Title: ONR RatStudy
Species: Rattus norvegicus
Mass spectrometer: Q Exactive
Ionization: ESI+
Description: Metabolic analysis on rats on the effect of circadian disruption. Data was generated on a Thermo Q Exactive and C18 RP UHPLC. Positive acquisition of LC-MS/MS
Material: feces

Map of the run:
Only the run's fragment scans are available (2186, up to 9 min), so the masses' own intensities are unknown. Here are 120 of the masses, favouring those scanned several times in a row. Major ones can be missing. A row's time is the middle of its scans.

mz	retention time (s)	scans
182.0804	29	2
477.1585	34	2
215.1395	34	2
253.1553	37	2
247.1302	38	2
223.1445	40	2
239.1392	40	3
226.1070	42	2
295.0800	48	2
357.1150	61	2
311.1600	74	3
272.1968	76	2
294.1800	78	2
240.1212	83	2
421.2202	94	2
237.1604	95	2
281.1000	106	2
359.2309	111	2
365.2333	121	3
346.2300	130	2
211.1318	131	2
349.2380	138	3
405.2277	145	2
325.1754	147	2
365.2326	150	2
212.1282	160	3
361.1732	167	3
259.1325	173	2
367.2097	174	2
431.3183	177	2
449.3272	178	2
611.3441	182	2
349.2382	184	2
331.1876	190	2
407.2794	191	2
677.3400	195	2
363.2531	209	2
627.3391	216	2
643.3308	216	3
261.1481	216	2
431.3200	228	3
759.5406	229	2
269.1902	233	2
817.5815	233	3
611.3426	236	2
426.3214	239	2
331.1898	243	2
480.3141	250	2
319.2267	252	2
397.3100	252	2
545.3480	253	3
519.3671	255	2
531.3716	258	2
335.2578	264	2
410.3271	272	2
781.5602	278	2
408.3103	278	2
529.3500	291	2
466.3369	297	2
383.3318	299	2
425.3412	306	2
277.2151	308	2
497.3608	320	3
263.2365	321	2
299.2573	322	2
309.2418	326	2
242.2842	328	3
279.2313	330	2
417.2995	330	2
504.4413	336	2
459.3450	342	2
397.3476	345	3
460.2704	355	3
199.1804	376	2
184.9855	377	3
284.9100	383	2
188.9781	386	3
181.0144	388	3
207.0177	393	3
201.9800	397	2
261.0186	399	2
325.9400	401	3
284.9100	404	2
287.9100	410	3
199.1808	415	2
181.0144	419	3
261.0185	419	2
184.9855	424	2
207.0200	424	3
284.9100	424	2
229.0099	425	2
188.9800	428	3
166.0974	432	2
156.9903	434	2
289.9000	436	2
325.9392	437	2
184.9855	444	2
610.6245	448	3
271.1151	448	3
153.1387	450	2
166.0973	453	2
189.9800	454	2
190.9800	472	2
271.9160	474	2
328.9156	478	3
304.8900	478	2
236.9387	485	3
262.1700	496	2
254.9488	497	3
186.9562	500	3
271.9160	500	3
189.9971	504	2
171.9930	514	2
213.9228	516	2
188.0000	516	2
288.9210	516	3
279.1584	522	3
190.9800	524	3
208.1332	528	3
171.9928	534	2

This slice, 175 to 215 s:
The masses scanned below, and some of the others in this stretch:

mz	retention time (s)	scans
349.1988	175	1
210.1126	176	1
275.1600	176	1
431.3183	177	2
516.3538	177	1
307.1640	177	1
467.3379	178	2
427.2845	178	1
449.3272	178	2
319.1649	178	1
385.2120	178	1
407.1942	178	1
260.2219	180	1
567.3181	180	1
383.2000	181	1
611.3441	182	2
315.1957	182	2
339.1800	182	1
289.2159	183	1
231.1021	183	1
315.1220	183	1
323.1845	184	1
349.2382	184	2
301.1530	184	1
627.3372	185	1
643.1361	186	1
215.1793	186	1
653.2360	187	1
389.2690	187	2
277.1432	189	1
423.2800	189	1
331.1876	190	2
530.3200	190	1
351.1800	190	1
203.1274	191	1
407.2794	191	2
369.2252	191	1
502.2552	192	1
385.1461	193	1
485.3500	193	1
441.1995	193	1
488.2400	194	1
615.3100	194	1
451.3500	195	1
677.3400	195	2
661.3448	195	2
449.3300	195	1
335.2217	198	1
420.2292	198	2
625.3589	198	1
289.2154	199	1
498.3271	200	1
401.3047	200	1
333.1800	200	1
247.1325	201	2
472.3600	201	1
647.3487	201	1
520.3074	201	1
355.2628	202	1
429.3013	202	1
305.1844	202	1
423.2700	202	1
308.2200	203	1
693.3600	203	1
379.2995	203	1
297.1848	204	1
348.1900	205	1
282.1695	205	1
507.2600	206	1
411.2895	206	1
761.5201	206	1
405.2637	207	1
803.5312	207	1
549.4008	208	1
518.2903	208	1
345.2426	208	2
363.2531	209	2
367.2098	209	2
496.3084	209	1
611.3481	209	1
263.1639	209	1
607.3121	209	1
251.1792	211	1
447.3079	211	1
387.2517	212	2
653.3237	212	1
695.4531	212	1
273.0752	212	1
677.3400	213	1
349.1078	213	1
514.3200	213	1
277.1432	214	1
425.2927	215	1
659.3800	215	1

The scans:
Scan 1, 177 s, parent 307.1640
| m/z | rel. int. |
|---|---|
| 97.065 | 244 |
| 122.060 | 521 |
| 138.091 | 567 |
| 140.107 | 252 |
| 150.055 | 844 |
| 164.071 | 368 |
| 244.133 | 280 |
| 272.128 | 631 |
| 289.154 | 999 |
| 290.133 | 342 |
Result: Composition C16H23N2O4+; not identified further. (p = 0.98).
Fragment ions:
- 289.154 = C16H21N2O3+
- 272.128 = C16H18NO3+
- 244.133 = C15H18NO2+
- 164.071 = C9H10NO2+
- 150.055 = C8H8NO2+
- 140.107 = C8H14NO+
- 138.091 = C8H12NO+
- 122.060 = C7H8NO+
- 97.065 = C6H9O+

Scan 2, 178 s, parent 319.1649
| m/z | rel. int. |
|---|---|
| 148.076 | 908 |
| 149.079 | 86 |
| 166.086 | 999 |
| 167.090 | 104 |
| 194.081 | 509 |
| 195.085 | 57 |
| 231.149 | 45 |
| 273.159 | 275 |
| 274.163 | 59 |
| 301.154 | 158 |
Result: C17H23N2O4+; most likely C17H22N2O4 as [M+H]+. No structure assigned. (p = 0.96).
Fragment ions:
- 301.154 = C17H21N2O3+
- 273.159 = C16H21N2O2+
- 231.149 = C14H19N2O+
- 194.081 = C10H12NO3+
- 166.086 = C9H12NO2+
- 148.076 = C9H10NO+

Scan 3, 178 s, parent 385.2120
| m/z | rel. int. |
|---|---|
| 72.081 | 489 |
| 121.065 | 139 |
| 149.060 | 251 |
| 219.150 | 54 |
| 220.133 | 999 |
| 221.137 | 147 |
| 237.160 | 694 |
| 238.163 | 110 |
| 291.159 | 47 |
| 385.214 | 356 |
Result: Composition C22H29N2O4+; not identified further. (p = 0.98).
Fragment ions:
- 385.214 = C22H29N2O4+ precursor
- 291.159 = C17H23O4+
- 237.160 = C13H21N2O2+
- 220.133 = C13H18NO2+
- 219.150 = C13H19N2O+
- 149.060 = C9H9O2+
- 121.065 = C8H9O+
- 72.081 = C4H10N+

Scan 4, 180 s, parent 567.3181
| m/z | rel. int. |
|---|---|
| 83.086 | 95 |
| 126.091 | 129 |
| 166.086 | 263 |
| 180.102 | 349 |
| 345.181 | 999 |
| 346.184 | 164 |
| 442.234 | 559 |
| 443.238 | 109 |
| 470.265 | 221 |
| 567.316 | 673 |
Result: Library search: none. No confident formula. Small ions: 83.086 C6H11+.

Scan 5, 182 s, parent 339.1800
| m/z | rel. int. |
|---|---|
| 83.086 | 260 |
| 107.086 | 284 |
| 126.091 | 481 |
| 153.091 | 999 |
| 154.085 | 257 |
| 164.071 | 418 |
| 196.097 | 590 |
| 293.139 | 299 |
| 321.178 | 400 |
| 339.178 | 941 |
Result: Ion formula probably C18H27O6+. Another ion of the same compound would help confirm this. (p = 0.54).
Fragment ions:
- 339.178 = C18H27O6+ precursor
- 293.139 = C16H21O5+
- 153.091 = C9H13O2+
- 107.086 = C8H11+
- 83.086 = C6H11+

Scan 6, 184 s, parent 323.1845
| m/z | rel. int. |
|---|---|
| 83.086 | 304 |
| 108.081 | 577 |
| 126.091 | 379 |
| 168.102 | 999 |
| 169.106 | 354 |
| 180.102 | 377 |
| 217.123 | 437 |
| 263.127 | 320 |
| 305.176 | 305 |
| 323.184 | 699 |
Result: Ion formula probably C18H27O5+.

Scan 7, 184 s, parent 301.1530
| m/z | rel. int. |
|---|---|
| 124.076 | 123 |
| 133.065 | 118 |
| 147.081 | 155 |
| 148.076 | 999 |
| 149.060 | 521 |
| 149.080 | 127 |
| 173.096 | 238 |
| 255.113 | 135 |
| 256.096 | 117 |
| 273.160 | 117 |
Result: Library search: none. Candidate ion formulas, none certain: C17H21N2O3+ 0.20. Precursor loses C2H7N to 256.096, C2H6O to 255.113.

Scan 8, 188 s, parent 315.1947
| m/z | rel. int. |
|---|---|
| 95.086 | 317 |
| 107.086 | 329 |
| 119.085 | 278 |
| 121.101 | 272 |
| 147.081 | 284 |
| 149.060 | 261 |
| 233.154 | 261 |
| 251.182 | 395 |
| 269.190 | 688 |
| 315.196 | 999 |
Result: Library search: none. No confident formula. Precursor loses CH2O2 to 269.190. Small ions: 119.085 C9H11+, 107.086 C8H11+, 95.086 C7H11+.

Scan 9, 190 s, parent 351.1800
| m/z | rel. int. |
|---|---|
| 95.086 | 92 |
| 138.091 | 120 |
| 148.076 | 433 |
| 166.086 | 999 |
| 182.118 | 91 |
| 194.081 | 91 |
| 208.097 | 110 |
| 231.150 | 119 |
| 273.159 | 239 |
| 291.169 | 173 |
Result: Ion formula probably C19H27O6+. This spectrum alone may not be enough to confirm it. Much of the strong signal is not assigned to this ion.

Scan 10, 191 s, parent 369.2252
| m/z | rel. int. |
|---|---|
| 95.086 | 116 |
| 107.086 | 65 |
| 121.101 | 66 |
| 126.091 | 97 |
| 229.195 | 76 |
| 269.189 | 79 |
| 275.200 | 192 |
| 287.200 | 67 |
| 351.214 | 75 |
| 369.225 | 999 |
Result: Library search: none. No confident formula. Precursor loses H2O to 351.214. Small ions: 107.086 C8H11+, 95.086 C7H11+.

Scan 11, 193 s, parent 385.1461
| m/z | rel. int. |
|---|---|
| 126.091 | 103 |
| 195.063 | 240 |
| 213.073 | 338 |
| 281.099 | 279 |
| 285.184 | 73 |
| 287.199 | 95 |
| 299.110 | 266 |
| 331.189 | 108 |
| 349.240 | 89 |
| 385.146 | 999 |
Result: Ion formula probably C16H26NaO9+. (p = 0.84).
Fragment ions:
- 385.146 = C16H26NaO9+ precursor
- 299.110 = C12H20NaO7+
- 281.099 = C12H18NaO6+
- 213.073 = C8H14NaO5+
- 195.063 = C8H12NaO4+

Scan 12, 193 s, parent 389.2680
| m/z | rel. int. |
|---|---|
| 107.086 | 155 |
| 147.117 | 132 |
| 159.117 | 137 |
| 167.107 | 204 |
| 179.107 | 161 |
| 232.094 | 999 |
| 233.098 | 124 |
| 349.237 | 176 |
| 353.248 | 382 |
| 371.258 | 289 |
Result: Ion formula probably C24H37O4+. (p = 0.89). Likely class: Steroids and steroid derivatives.
Structure candidates for C24H36O4 [M+H]+, most likely first:
- 3,6-Diketocholanic acid, CC(CCC(=O)O)C1CCC2C3CC(=O)C4CC(=O)CCC4(C)C3CCC12C: 0.05
- 3,7-Diketocholanic acid, CC(CCC(=O)O)C1CCC2C3C(=O)CC4CC(=O)CCC4(C)C3CCC12C: 0.04
- 3,12-Diketocholanic acid, CC(CCC(=O)O)C1CCC2C3CCC4CC(=O)CCC4(C)C3CC(=O)C12C: 0.04
- not listed: 0.87
Fragment ions:
- 371.258 = C24H35O3+
- 353.248 = C24H33O2+
- 349.237 = C21H33O4+
- 179.107 = C11H15O2+
- 167.107 = C10H15O2+
- 159.117 = C12H15+
- 147.117 = C11H15+
- 107.086 = C8H11+

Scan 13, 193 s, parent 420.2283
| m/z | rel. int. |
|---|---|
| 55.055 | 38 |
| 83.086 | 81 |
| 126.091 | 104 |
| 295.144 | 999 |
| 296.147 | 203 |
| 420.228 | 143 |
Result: C25H30N3O3+; most likely C25H29N3O3 as [M+H]+. No structure assigned. (p = 0.70).
Fragment ions:
- 420.228 = C25H30N3O3+ precursor
- 295.144 = C18H19N2O2+
- 126.091 = C7H12NO+
- 83.086 = C6H11+

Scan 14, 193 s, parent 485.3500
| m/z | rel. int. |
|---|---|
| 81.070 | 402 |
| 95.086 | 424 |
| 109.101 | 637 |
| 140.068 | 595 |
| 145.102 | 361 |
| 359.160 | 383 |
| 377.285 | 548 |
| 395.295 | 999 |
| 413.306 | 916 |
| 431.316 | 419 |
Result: Ion formula probably C27H49O7+. (p = 0.59).
Fragment ions:
- 431.316 = C27H43O4+
- 413.306 = C27H41O3+
- 395.295 = C27H39O2+
- 145.102 = C11H13+
- 109.101 = C8H13+
- 95.086 = C7H11+
- 81.070 = C6H9+

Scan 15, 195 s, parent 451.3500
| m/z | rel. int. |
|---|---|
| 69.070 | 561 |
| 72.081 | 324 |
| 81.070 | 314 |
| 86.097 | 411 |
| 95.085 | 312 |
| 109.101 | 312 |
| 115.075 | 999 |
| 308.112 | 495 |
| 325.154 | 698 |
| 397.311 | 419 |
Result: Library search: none. No confident formula. Small ions: 109.101 C8H13+, 95.085 C7H11+, 86.097 C5H12N+, 81.070 C6H9+, 72.081 C4H10N+, 69.070 C5H9+. Possible markers: 86.097 (leucine or isoleucine immonium).

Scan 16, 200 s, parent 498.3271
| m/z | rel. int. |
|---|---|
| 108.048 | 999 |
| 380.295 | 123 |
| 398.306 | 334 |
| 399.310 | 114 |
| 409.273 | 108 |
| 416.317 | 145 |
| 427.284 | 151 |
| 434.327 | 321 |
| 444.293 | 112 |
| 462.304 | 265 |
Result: Ion formula probably C27H48NO5S+. This scan alone may not settle the call. (p = 0.70).
Structure candidates for C27H47NO5S [M+H]+, most likely first:
- CC(CCC(=O)NCCS(C)=O)C1CCC2C3C(O)CC4CC(O)CCC4(C)C3CC(O)C12C: 0.12
- CC(CCC(=O)NCCS(C)=O)C1CCC2C3C(O)C(O)C4CC(O)CCC4(C)C3CCC12C (in silico): 0.07
- not listed: 0.81
Fragment ions:
- 462.304 = C27H44NO3S+
- 444.293 = C27H42NO2S+
- 434.327 = C26H44NO4+
- 398.306 = C26H40NO2+
- 380.295 = C26H38NO+
- 108.048 = C3H10NOS+

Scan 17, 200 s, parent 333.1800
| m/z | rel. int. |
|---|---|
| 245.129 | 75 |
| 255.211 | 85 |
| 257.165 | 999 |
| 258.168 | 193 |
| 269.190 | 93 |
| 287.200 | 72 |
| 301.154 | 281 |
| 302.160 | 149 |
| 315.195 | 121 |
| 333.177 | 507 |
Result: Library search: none. Candidate ion formulas, none certain: C18H25N2O4+ 0.19. Precursor loses CH4O to 301.154.

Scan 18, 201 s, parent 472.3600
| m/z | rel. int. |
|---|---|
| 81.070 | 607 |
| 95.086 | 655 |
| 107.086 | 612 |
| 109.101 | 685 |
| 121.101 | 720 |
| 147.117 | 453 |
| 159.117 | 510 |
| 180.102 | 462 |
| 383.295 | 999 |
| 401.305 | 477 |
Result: Ion formula probably C26H50NO6+. (p = 0.68).
Fragment ions:
- 401.305 = C26H41O3+
- 383.295 = C26H39O2+
- 180.102 = C10H14NO2+
- 159.117 = C12H15+
- 147.117 = C11H15+
- 109.101 = C8H13+
- 107.086 = C8H11+
- 95.086 = C7H11+
- 81.070 = C6H9+

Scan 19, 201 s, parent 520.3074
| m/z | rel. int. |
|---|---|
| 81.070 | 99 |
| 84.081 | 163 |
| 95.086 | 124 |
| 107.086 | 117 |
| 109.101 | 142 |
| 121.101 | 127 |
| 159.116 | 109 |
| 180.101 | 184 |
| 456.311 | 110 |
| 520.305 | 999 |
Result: Ion formula probably C27H47NNaO5S+. Another ion of the same compound would help confirm this. (p = 0.61).
Fragment ions:
- 520.305 = C27H47NNaO5S+ precursor
- 180.101 = C10H14NO2+
- 159.116 = C12H15+
- 109.101 = C8H13+
- 107.086 = C8H11+
- 95.086 = C7H11+
- 84.081 = C5H10N+
- 81.070 = C6H9+

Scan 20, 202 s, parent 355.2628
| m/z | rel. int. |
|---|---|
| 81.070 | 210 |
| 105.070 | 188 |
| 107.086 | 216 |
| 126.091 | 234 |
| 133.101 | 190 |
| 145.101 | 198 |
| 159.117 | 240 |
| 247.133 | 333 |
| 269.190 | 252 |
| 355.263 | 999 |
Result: Composition C24H35O2+; not identified further. (p = 0.91). Likely class: Steroids and steroid derivatives.
Structure candidates for C24H38O4 [M+H-2H2O]+, most likely first:
- 12alpha-hydroxy-3-oxo-5beta-cholan-24-oate, CC(CCC(=O)O)C1CCC2C3CCC4CC(=O)CCC4(C)C3CC(O)C12C: 0.07
- CC(CCC(=O)O)C1CCC2C3CC(=O)C4CC(O)CCC4(C)C3CCC12C: 0.06
- not listed: 0.87
Fragment ions:
- 355.263 = C24H35O2+ precursor
- 269.190 = C19H25O+
- 159.117 = C12H15+
- 145.101 = C11H13+
- 133.101 = C10H13+
- 107.086 = C8H11+
- 105.070 = C8H9+
- 81.070 = C6H9+

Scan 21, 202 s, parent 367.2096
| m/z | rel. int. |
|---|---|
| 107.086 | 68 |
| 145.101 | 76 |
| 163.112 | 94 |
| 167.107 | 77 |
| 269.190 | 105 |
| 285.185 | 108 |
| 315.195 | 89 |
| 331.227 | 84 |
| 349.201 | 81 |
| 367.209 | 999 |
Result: C20H31O6+; most likely C20H30O6 as [M+H]+. No structure assigned. This scan alone may not settle the call. (p = 0.73).
Fragment ions:
- 367.209 = C20H31O6+ precursor
- 349.201 = C20H29O5+
- 285.185 = C19H25O2+
- 269.190 = C19H25O+
- 167.107 = C10H15O2+
- 163.112 = C11H15O+
- 145.101 = C11H13+
- 107.086 = C8H11+

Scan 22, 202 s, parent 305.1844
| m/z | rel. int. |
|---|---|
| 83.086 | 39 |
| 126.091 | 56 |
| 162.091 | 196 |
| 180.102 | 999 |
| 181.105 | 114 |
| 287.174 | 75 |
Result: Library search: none. Candidate ion formulas, none certain: C17H25N2O3+ 0.82. The first would be C17H24N2O3 as [M+H]+. Assuming C17H25N2O3+: peaks explained: 287.174 C17H23N2O2+, 180.102 C10H14NO2+, 162.091 C10H12NO+, 126.091 C7H12NO+.

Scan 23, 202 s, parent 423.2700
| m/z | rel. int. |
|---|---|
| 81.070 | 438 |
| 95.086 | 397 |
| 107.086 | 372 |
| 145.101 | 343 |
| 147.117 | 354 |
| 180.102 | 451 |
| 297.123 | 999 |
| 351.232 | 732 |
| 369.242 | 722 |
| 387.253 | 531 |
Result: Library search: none. No confident formula. Small ions: 147.117 C11H15+, 145.101 C11H13+, 107.086 C8H11+, 95.086 C7H11+, 81.070 C6H9+.

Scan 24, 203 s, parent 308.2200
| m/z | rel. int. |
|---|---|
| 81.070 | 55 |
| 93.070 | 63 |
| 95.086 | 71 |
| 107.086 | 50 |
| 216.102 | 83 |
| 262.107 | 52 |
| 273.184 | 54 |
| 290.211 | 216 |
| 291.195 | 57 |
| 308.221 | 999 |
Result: Ion formula probably C18H30NO3+. (p = 0.79).
Fragment ions:
- 308.221 = C18H30NO3+ precursor
- 291.195 = C18H27O3+
- 290.211 = C18H28NO2+
- 273.184 = C18H25O2+
- 107.086 = C8H11+
- 95.086 = C7H11+
- 93.070 = C7H9+
- 81.070 = C6H9+

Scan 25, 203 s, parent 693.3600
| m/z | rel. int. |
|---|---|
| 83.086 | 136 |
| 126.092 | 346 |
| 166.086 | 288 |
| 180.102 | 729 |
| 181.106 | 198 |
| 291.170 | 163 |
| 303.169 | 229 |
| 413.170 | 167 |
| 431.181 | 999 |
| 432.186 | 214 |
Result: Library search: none. No confident formula. Small ions: 83.086 C6H11+.

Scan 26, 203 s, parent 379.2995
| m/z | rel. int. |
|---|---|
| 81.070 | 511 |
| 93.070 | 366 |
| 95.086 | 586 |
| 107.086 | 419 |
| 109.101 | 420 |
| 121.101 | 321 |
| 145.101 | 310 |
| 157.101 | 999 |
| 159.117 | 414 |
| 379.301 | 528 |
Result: Composition C27H39O+; not identified further. This scan alone may not settle the call. (p = 0.97).
Fragment ions:
- 379.301 = C27H39O+ precursor
- 159.117 = C12H15+
- 157.101 = C12H13+
- 145.101 = C11H13+
- 109.101 = C8H13+
- 107.086 = C8H11+
- 95.086 = C7H11+
- 93.070 = C7H9+
- 81.070 = C6H9+

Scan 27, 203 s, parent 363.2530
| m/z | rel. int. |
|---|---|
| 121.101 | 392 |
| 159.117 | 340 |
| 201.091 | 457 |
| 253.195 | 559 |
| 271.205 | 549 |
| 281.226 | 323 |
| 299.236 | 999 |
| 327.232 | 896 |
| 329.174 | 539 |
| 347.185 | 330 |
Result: C22H35O4+; most likely C22H34O4 as [M+H]+. No structure assigned. (p = 0.81). Likely class: Steroids and steroid derivatives.
Structure candidates, most likely first:
- Dinorhyocholic acid, CC(C(=O)O)C1CCC2C3C(O)C(O)C4CC(O)CCC4(C)C3CCC12C as [M+H-H2O]+: 0.12
- CC1C(=O)OC2CC3C4CCC5CC(O)C(O)CC5(C)C4CCC3(C)C21 as [M+H]+: 0.09
- CC(C(=O)O)C1CCC2C3CCC4CC(O)CCC4(C)C3C(=O)CC12C as [M+H]+: 0.08
- Dinoravicholic acid, CC(C(=O)O)C1C(O)CC2C3C(O)CC4CC(O)CCC4(C)C3CCC21C as [M+H-H2O]+: 0.07
- not listed: 0.64
Fragment ions:
- 327.232 = C22H31O2+
- 299.236 = C21H31O+
- 281.226 = C21H29+
- 271.205 = C19H27O+
- 253.195 = C19H25+
- 159.117 = C12H15+

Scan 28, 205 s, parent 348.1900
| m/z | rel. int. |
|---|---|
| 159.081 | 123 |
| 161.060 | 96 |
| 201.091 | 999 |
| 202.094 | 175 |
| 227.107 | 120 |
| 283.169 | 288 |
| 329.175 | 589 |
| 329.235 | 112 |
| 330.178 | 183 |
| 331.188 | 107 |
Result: Likely calcium adduct ion: CaC15H34NO3S+. (p = 0.53)

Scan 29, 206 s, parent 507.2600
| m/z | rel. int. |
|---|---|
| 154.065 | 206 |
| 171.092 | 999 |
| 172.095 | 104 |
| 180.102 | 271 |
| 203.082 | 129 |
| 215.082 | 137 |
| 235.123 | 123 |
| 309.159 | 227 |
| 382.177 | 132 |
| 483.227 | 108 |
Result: Ion formula probably C28H35N4O5+. (p = 0.54).
Fragment ions:
- 382.177 = C21H24N3O4+
- 309.159 = C19H21N2O2+
- 235.123 = C16H15N2+
- 215.082 = C12H11N2O2+
- 203.082 = C11H11N2O2+
- 180.102 = C10H14NO2+
- 171.092 = C11H11N2+
- 154.065 = C11H8N+

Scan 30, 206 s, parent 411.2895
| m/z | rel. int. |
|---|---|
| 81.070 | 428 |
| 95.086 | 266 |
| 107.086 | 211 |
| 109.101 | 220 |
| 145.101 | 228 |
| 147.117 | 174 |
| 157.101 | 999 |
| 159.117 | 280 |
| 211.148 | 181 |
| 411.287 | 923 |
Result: C27H39O3+; most likely C27H42O5 as [M+H-2H2O]+. No structure assigned. (p = 0.79). Likely class: Steroids and steroid derivatives.
Fragment ions:
- 411.287 = C27H39O3+ precursor
- 211.148 = C16H19+
- 159.117 = C12H15+
- 157.101 = C12H13+
- 147.117 = C11H15+
- 145.101 = C11H13+
- 109.101 = C8H13+
- 107.086 = C8H11+
- 95.086 = C7H11+
- 81.070 = C6H9+

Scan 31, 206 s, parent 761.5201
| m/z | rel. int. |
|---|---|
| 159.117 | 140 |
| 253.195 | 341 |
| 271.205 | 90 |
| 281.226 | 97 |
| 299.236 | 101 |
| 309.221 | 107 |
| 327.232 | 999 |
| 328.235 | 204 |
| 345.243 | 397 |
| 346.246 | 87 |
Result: Ion formula probably C44H73O10+. (p = 0.75).
Fragment ions:
- 345.243 = C22H33O3+
- 327.232 = C22H31O2+
- 309.221 = C22H29O+
- 299.236 = C21H31O+
- 281.226 = C21H29+
- 271.205 = C19H27O+
- 253.195 = C19H25+
- 159.117 = C12H15+

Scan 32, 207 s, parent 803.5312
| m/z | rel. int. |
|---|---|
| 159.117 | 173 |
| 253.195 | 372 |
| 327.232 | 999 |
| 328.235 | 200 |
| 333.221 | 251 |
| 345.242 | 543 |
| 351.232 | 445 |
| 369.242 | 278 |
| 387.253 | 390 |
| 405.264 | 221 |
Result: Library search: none. No confident formula. Small ions: 159.117 C12H15+.

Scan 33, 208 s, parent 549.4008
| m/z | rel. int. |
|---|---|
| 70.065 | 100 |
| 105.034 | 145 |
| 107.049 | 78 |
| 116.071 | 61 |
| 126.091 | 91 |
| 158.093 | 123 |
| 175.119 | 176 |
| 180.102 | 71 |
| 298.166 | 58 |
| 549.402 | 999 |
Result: [M+H]+ of C30H52N4O5; a weak lead is Arg-DCA, CC(CCC(=O)NC(CCCNC(=N)N)C(=O)O)C1CCC2C3CCC4CC(O)CCC4(C)C3CC(O)C12C or something close to it. (p = 0.69).
Fragment ions:
- 549.402 = C30H53N4O5+ precursor
- 298.166 = C15H24NO5+
- 180.102 = C10H14NO2+
- 175.119 = C6H15N4O2+
- 158.093 = C6H12N3O2+
- 126.091 = C7H12NO+
- 116.071 = C5H10NO2+
- 107.049 = C7H7O+
- 105.034 = C7H5O+
- 70.065 = C4H8N+

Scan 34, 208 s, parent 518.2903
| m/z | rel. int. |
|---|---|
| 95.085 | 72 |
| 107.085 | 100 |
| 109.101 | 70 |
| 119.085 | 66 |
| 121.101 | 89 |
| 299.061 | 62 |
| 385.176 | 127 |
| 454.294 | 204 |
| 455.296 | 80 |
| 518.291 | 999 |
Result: Ion formula probably C27H45NNaO5S+. Another ion of the same compound would help confirm this. (p = 0.64).
Fragment ions:
- 518.291 = C27H45NNaO5S+ precursor
- 119.085 = C9H11+
- 109.101 = C8H13+
- 107.085 = C8H11+
- 95.085 = C7H11+

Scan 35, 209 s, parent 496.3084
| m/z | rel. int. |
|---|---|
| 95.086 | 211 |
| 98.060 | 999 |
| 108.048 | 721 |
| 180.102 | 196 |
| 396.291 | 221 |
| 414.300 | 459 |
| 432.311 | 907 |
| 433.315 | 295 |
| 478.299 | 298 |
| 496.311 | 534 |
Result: C27H46NO5S+; most likely C27H45NO5S as [M+H]+. No structure assigned. (p = 0.89).
Structure candidates for C27H45NO5S [M+H]+, most likely first:
- CC(CCC(=O)NCCS(C)=O)C1CCC2C3C(O)CC4CC(O)CCC4(C)C3CC(=O)C12C (in silico): 0.14
- not listed: 0.86
Fragment ions:
- 496.311 = C27H46NO5S+ precursor
- 478.299 = C27H44NO4S+
- 432.311 = C26H42NO4+
- 414.300 = C26H40NO3+
- 180.102 = C10H14NO2+
- 108.048 = C3H10NOS+
- 98.060 = C5H8NO+
- 95.086 = C7H11+

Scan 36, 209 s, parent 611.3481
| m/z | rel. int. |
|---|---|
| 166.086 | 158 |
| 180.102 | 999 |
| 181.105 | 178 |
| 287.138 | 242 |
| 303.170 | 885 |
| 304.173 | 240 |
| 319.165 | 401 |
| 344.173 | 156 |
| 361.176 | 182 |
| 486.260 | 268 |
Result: C33H47N4O7+; most likely C33H46N4O7 as [M+H]+. No structure assigned. This scan alone may not settle the call. (p = 0.74).
Fragment ions:
- 486.260 = C26H36N3O6+
- 361.176 = C19H25N2O5+
- 319.165 = C17H23N2O4+
- 303.170 = C17H23N2O3+
- 287.138 = C16H19N2O3+
- 180.102 = C10H14NO2+
- 166.086 = C9H12NO2+

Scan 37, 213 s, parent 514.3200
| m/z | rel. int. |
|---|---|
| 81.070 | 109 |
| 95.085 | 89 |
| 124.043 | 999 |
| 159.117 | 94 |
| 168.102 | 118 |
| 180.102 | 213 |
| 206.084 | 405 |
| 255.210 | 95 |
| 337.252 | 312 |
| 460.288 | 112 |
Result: [M+H]+ of C27H47NO6S; a weak lead is CC(CCC(=O)NCCS(C)(=O)=O)C1CCC2C3C(O)CC4CC(O)CCC4(C)C3CC(O)C12C or something close to it. (p = 0.51).
Structure candidates for C27H47NO6S [M+H]+, most likely first:
- CC(CCC(=O)NCCS(C)(=O)=O)C1CCC2C3C(O)CC4CC(O)CCC4(C)C3CC(O)C12C: 0.25
- CC(CCC(=O)NCCS(C)(=O)=O)C1CCC2C3C(O)C(O)C4CC(O)CCC4(C)C3CCC12C (in silico): 0.06
- not listed: 0.69
Fragment ions:
- 460.288 = C27H42NO3S+
- 337.252 = C24H33O+
- 255.210 = C19H27+
- 206.084 = C8H16NO3S+
- 180.102 = C10H14NO2+
- 168.102 = C9H14NO2+
- 159.117 = C12H15+
- 124.043 = C3H10NO2S+
- 95.085 = C7H11+
- 81.070 = C6H9+

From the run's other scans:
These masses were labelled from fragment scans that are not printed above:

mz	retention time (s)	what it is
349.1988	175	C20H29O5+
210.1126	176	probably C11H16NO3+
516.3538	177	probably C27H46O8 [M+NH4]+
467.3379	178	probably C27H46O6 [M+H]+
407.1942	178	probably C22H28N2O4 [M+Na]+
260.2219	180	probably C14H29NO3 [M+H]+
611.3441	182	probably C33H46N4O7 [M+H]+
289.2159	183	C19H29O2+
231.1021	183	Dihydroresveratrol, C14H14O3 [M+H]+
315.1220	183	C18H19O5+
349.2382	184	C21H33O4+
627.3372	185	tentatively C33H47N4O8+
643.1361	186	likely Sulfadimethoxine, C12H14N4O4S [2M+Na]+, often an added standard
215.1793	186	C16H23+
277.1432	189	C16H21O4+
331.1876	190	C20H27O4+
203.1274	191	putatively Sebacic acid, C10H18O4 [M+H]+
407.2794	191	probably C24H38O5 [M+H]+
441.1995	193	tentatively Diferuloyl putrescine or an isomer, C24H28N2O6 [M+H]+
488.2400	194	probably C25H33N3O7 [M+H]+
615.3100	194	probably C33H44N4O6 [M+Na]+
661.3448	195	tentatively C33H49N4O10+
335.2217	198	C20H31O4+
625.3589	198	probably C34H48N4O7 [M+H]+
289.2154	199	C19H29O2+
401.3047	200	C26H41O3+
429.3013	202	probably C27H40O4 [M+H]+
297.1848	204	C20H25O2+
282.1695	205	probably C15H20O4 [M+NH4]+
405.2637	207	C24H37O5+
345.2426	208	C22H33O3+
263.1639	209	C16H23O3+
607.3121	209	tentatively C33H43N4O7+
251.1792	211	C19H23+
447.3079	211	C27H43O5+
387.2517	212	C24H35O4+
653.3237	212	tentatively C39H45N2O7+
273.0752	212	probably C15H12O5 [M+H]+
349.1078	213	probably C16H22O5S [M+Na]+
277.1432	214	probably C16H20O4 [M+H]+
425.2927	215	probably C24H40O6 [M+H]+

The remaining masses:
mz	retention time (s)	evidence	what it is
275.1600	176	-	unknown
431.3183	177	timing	probably [M+H-2H2O]+ of the molecule that gives 467.3379 (C27H46O6)
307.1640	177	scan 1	C16H23N2O4+
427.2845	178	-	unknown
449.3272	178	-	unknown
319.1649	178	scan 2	probably C17H22N2O4 [M+H]+
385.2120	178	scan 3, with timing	probably [M+H]+ of the molecule that gives 407.1942 (C22H28N2O4)
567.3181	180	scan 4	unknown
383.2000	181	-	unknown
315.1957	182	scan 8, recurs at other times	unknown (perhaps background, or a peak's tail)
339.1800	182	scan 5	tentatively C18H27O6+
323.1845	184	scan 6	tentatively C18H27O5+
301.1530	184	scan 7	unknown
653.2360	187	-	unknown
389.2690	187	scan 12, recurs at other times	tentatively C24H37O4+ (perhaps background, or a peak's tail)
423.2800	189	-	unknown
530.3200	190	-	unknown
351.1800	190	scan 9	tentatively C19H27O6+ (the spectrum may be mixed)
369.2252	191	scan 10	unknown
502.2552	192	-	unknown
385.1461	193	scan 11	tentatively C16H26NaO9+
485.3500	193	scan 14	tentatively C27H49O7+
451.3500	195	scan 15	unknown
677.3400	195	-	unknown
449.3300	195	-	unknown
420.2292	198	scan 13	probably C25H29N3O3 [M+H]+
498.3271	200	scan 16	tentatively C27H48NO5S+
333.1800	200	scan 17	unknown
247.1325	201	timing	probably [M+H-H2O]+ of the molecule that gives 282.1695 (C15H20O4)
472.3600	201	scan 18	tentatively C26H50NO6+
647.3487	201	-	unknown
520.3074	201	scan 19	tentatively C27H47NNaO5S+
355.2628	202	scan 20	C24H35O2+
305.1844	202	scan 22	unknown
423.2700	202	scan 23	unknown
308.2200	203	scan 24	tentatively C18H30NO3+
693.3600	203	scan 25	unknown
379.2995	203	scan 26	probably C27H39O+
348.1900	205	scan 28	probably a calcium adduct ion
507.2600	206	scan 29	tentatively C28H35N4O5+
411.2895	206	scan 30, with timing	probably [M+H-H2O]+ of the molecule that gives 429.3013 (C27H40O4)
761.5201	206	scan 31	tentatively C44H73O10+
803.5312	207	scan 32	unknown
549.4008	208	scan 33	tentatively Arg-DCA or an isomer, C30H52N4O5 [M+H]+
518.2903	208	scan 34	tentatively C27H45NNaO5S+
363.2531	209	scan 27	probably C22H34O4 [M+H]+
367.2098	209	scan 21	probably C20H30O6 [M+H]+
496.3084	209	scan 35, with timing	probably [M+H-H2O]+ of the molecule that gives 514.3200 (C27H47NO6S)
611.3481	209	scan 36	probably C33H46N4O7 [M+H]+
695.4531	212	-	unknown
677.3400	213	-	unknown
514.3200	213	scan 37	tentatively CC(CCC(=O)NCCS(C)(=O)=O)C1CCC2C3C(O)CC4CC(O)CCC4(C)C3CC(O)C12C or an isomer, C27H47NO6S [M+H]+
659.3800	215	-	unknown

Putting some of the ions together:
- At 178 s, 2 masses probably come from one molecule, C27H46O6: 467.3379 [M+H]+ and 431.3183 [M+H-2H2O]+.
- At 178 s, 2 masses probably come from one molecule, C22H28N2O4: 407.1942 [M+Na]+ and 385.2120 [M+H]+.
- At 202 s, 2 masses probably come from one molecule, C27H40O4: 429.3013 [M+H]+ and 411.2895 [M+H-H2O]+.
- At 205 s, 2 masses probably come from one molecule, C15H20O4: 282.1695 [M+NH4]+ and 247.1325 [M+H-H2O]+.
- At 213 s, 2 masses probably come from one molecule, tentatively CC(CCC(=O)NCCS(C)(=O)=O)C1CCC2C3C(O)CC4CC(O)CCC4(C)C3CC(O)C12C or an isomer (C27H47NO6S): 514.3200 [M+H]+ and 496.3084 [M+H-H2O]+.